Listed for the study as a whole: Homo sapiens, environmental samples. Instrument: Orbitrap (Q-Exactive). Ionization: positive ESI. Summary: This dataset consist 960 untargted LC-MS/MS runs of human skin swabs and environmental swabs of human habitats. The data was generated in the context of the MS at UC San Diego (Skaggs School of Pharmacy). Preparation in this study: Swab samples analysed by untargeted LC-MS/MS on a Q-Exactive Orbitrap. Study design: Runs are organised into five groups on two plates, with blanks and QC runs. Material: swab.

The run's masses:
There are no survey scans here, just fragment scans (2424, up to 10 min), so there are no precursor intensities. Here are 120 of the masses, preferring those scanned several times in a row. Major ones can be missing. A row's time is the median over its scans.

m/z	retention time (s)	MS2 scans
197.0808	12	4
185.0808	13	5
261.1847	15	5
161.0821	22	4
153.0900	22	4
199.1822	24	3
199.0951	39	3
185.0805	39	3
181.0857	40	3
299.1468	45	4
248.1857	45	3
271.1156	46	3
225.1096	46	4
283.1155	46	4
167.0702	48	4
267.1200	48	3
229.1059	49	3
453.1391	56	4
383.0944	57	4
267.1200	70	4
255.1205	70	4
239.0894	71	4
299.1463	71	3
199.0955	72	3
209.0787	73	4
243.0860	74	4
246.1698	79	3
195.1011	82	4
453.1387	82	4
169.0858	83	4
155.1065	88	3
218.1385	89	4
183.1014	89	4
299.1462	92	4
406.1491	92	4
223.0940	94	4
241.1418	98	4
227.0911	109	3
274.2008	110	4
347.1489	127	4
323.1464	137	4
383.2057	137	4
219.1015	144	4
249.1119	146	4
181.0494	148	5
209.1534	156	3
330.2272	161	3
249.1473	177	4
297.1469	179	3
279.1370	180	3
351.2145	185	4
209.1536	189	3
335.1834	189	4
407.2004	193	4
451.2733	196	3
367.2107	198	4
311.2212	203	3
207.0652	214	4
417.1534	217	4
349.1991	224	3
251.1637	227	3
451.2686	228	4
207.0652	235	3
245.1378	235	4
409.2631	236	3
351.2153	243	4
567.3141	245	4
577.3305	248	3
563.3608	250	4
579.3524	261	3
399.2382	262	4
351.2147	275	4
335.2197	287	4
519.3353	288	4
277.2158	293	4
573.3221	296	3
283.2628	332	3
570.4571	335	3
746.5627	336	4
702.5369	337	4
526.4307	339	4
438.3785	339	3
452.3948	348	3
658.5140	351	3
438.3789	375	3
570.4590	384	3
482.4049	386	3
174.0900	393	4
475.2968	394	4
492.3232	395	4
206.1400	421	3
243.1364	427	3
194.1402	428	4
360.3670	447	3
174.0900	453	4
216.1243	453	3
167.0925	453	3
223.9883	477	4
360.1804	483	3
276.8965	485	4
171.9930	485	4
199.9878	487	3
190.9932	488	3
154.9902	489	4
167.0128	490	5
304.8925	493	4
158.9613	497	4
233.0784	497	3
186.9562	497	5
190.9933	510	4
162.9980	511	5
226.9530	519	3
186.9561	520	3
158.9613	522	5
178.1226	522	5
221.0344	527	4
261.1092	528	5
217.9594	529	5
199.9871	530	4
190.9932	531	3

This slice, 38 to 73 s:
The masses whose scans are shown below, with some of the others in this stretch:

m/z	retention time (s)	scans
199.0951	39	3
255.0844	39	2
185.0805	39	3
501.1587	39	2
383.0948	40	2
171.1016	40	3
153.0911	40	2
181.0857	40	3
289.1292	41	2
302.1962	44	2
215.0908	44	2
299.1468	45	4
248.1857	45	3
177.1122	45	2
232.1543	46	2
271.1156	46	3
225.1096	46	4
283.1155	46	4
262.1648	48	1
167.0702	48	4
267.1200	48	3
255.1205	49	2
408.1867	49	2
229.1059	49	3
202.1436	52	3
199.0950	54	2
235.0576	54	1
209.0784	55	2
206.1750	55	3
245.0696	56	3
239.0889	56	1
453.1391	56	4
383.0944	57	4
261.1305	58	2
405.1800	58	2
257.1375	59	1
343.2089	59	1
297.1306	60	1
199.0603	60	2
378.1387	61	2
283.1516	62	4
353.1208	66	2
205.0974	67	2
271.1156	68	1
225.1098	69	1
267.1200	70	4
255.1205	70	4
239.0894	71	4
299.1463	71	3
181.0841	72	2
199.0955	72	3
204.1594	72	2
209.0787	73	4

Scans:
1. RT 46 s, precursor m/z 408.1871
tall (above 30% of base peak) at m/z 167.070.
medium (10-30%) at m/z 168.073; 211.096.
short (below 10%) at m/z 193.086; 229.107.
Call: Tentatively COc1cc(CC(O)CO)cc(OC)c1OC1OC(CO)C(O)C(O)C1O or a related isomer (C17H26O10, [M+NH4]+). (p = 0.53).
Assigned peaks: 229.107 = C11H17O5+; 211.096 = C11H15O4+; 193.086 = C11H13O3+; 167.070 = C9H11O3+

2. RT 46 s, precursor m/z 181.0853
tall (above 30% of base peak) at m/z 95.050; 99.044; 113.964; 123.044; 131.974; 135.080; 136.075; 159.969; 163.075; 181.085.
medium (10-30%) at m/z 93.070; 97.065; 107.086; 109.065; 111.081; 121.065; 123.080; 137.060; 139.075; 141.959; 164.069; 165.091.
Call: Ion formula probably C10H13O3+. (p = 0.67).
Assigned peaks: 181.085 = precursor; 163.075 = C10H11O2+; 139.075 = C8H11O2+; 137.060 = C8H9O2+; 123.044 = C7H7O2+; 121.065 = C8H9O+; 111.081 = C7H11O+; 109.065 = C7H9O+; 107.086 = C8H11+; 99.044 = C5H7O2+; 97.065 = C6H9O+; 95.050 = C6H7O+; 93.070 = C7H9+

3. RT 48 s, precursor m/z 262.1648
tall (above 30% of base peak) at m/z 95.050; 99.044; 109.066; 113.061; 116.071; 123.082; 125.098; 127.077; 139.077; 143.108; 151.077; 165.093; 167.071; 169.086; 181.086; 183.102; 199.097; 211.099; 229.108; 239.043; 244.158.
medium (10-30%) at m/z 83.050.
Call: Ion formula probably C12H24NO5+.

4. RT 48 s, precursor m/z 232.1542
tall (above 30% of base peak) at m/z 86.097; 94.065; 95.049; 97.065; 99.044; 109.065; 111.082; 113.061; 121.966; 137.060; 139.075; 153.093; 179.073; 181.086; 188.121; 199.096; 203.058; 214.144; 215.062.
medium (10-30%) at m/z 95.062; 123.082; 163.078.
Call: The ion is C11H22NO4+.

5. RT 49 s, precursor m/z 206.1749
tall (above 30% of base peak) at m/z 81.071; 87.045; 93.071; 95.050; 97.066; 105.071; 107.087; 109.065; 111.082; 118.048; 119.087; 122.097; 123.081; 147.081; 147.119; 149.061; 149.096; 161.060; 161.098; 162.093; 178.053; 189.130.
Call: Ion formula probably C10H24NO3+. Some main peaks are unassigned, so the spectrum may be mixed.

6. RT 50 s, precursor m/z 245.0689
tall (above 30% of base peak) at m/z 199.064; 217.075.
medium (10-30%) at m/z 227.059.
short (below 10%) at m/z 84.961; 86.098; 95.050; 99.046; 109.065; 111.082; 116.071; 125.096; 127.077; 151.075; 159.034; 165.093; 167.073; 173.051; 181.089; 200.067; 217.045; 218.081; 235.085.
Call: Reads as metal adduct ion. (p = 0.85)

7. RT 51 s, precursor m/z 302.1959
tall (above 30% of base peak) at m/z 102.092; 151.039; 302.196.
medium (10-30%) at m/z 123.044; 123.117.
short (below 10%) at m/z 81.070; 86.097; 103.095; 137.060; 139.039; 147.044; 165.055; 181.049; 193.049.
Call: [M+H]+ of C15H27NO5, probably CC1(C)CC(OC(=O)CCC(=O)O)CC(C)(C)N1CCO. (p = 0.71).
Candidates for C15H27NO5 [M+H]+, with the chance of each: CC1(C)CC(OC(=O)CCC(=O)O)CC(C)(C)N1CCO (0.71); other (0.29)
Assigned peaks: 302.196 = precursor; 165.055 = C9H9O3+; 151.039 = C8H7O3+; 147.044 = C9H7O2+; 139.039 = C7H7O3+; 137.060 = C8H9O2+; 123.117 = C9H15+; 123.044 = C7H7O2+; 102.092 = C5H12NO+; 86.097 = C5H12N+; 81.070 = C6H9+

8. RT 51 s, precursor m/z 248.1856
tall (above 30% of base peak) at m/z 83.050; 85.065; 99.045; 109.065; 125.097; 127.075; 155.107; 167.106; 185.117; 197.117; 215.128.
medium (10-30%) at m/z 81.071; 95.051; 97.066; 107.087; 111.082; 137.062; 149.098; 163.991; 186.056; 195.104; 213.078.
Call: Likely formula C12H22O4 ([M+NH4]+, ion C12H26NO4+).

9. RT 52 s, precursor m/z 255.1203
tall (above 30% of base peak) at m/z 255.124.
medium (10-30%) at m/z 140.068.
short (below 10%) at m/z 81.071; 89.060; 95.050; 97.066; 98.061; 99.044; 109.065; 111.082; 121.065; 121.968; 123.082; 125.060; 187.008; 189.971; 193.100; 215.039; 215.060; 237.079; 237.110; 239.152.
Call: Mass differences fit H2O to 237.110. Low-mass fragments fit 99.044 C5H7O2+.

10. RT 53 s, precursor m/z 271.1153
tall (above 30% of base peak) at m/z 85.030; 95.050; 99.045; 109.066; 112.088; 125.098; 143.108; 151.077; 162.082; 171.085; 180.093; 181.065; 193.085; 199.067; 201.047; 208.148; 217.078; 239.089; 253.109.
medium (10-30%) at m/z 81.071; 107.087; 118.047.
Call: Mass differences fit CH4O to 239.089. Low-mass fragments fit 95.050 C6H7O+.

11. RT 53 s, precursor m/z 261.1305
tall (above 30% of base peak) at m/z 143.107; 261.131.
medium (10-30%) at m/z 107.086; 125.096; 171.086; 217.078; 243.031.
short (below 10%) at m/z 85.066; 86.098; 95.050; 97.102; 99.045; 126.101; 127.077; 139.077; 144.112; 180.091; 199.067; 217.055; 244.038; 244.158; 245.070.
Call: [M+Na]+ of C10H22O6, probably pentaethylene glycol, OCCOCCOCCOCCOCCO. This ion alone may not settle the call. (p = 0.77).
Assigned peaks: 261.131 = precursor; 143.107 = C8H15O2+; 107.086 = C8H11+; 97.102 = C7H13+; 95.050 = C6H7O+

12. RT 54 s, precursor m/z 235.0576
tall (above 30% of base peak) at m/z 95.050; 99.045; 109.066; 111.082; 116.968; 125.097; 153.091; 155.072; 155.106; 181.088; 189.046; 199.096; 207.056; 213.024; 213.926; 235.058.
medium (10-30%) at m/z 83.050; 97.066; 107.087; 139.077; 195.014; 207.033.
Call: Low-mass fragments fit 99.045 C5H7O2+, 95.050 C6H7O+.

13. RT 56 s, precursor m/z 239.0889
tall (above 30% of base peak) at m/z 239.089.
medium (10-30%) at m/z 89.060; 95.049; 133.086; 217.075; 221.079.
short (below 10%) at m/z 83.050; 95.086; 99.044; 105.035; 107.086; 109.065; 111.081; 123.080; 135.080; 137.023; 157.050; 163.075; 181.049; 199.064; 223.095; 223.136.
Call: Ion formula probably C10H16NaO5+. This scan alone may not settle the call. (p = 0.81).
Assigned peaks: 239.089 = precursor; 221.079 = C10H14NaO4+; 163.075 = C10H11O2+; 157.050 = C7H9O4+; 137.023 = C7H5O3+; 111.081 = C7H11O+; 109.065 = C7H9O+; 107.086 = C8H11+; 99.044 = C5H7O2+; 95.086 = C7H11+; 95.049 = C6H7O+; 89.060 = C4H9O2+; 83.050 = C5H7O+

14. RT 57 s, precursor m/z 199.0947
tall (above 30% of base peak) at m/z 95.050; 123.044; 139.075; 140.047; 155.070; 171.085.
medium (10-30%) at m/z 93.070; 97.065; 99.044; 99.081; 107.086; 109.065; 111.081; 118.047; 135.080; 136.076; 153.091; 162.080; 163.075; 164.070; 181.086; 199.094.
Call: Low-mass fragments fit 155.070 C8H11O3+, 136.076 C8H10NO+, 123.044 C7H7O2+, 111.081 C7H11O+, 109.065 C7H9O+, 107.086 C8H11+, 99.081 C6H11O+.

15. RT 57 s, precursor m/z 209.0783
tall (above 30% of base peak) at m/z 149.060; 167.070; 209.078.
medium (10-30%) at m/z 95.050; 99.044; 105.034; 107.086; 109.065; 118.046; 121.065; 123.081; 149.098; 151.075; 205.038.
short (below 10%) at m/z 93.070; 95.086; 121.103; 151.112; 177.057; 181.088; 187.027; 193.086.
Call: Likely formula C9H14O4 ([M+Na]+, ion C9H14NaO4+). This scan alone may not settle the call. (p = 0.81).
Assigned peaks: 209.078 = precursor; 167.070 = C9H11O3+; 151.075 = C9H11O2+; 149.060 = C9H9O2+; 121.065 = C8H9O+; 109.065 = C7H9O+; 107.086 = C8H11+; 105.034 = C7H5O+; 99.044 = C5H7O2+; 95.086 = C7H11+; 95.050 = C6H7O+; 93.070 = C7H9+

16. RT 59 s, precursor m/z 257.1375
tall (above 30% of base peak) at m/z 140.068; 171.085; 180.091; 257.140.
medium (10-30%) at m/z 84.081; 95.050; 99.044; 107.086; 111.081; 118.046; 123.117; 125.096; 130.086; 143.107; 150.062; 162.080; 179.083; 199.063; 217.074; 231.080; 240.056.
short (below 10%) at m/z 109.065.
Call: Mass differences fit C6H10O4 to 111.081. Low-mass fragments fit 143.107 C8H15O2+, 123.117 C9H15+, 111.081 C7H11O+, 109.065 C7H9O+, 107.086 C8H11+, 99.044 C5H7O2+, 95.050 C6H7O+, 84.081 C5H10N+.

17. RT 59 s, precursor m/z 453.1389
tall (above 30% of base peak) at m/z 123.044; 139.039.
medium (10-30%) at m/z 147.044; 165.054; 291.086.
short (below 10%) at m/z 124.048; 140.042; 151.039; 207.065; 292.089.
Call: Tentatively Catechin 7-O-glucopyranoside, OCC1OC(Oc2cc(O)c3c(c2)OC(c2ccc(O)c(O)c2)C(O)C3)C(O)C(O)C1O or a related isomer (C21H24O11, [M+H]+). (p = 0.50).
Assigned peaks: 291.086 = C15H15O6+; 207.065 = C11H11O4+; 165.054 = C9H9O3+; 151.039 = C8H7O3+; 147.044 = C9H7O2+; 139.039 = C7H7O3+; 123.044 = C7H7O2+

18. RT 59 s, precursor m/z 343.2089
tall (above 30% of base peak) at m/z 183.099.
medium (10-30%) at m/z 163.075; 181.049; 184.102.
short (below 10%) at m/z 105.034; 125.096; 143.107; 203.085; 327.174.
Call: Ion formula probably C16H32NaO6+. (p = 0.85).
Assigned peaks: 183.099 = C8H16NaO3+; 163.075 = C10H11O2+; 143.107 = C8H15O2+; 105.034 = C7H5O+

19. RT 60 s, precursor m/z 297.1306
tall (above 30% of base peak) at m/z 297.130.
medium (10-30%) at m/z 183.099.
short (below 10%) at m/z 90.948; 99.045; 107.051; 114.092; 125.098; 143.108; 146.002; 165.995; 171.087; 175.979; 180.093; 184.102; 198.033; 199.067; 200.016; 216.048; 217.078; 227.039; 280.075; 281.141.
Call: Ion formula probably C13H22NaO6+. The call may need more than this one scan.

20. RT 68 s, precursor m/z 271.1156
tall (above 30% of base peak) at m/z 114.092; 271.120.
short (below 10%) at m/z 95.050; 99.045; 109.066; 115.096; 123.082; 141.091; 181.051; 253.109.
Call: Ion formula probably C11H20NaO6+. This ion alone may not settle the call. Some main peaks are unassigned, so the spectrum may be mixed.

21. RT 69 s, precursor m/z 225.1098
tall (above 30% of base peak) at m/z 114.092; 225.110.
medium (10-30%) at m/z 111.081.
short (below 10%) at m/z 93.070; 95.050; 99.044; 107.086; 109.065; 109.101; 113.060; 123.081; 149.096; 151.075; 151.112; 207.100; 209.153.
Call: Ion formula probably C10H18NaO4+.

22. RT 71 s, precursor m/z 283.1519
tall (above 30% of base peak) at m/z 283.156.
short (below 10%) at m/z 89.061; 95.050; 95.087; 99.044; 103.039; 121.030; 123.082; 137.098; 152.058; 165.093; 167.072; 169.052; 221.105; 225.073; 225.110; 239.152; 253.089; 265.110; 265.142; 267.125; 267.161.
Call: Mass differences fit H2O to 265.142. Low-mass fragments fit 103.039 C4H7O3+, 99.044 C5H7O2+.

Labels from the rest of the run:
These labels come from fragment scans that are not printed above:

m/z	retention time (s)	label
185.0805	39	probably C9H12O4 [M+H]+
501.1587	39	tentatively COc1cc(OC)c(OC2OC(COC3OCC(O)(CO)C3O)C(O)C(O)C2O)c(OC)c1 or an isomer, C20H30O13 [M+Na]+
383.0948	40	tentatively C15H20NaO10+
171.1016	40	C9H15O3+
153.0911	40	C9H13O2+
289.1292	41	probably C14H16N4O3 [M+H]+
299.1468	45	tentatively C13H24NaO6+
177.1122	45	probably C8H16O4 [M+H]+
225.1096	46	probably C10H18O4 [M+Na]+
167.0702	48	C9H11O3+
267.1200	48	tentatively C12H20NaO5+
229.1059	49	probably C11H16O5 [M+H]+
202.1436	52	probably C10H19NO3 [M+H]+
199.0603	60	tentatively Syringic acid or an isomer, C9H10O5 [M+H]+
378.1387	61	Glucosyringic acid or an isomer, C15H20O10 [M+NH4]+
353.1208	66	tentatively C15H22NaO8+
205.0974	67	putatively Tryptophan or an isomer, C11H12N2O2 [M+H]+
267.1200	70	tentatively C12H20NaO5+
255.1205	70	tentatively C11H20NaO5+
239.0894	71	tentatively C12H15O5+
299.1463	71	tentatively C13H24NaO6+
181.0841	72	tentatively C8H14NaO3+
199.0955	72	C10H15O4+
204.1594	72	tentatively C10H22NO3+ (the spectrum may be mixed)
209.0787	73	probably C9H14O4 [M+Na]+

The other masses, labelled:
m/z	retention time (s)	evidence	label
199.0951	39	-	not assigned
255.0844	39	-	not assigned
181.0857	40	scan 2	tentatively C10H13O3+
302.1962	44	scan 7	likely CC1(C)CC(OC(=O)CCC(=O)O)CC(C)(C)N1CCO, C15H27NO5 [M+H]+, usually a lab contaminant
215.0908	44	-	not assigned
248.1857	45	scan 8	probably C12H22O4 [M+NH4]+
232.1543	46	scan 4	probably C11H22NO4+
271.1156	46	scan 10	not assigned
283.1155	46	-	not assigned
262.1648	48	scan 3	tentatively C12H24NO5+
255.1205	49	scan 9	not assigned
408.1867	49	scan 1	tentatively COc1cc(CC(O)CO)cc(OC)c1OC1OC(CO)C(O)C(O)C1O or an isomer, C17H26O10 [M+NH4]+
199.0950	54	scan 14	not assigned
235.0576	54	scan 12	not assigned
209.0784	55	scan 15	probably C9H14O4 [M+Na]+
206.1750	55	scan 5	tentatively C10H24NO3+ (the spectrum may be mixed)
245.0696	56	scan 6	probably a metal adduct ion
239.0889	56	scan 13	tentatively C10H16NaO5+
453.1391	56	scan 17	tentatively Catechin 7-O-glucopyranoside or an isomer, C21H24O11 [M+H]+
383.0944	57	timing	probably [M+Na]+ of the molecule that gives 378.1387 (Glucosyringic acid or an isomer)
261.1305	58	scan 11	likely pentaethylene glycol, C10H22O6 [M+Na]+, usually a lab contaminant
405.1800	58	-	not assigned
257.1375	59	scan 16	not assigned
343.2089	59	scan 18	tentatively C16H32NaO6+
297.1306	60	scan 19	tentatively C13H22NaO6+
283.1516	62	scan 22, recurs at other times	not assigned (perhaps background, or a peak's tail)
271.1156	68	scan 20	tentatively C11H20NaO6+ (the spectrum may be mixed)
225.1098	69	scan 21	tentatively C10H18NaO4+

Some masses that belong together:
- At 61 s, 2 masses probably come from one molecule, Glucosyringic acid or an isomer (C15H20O10): 378.1387 [M+NH4]+ and 383.0944 [M+Na]+.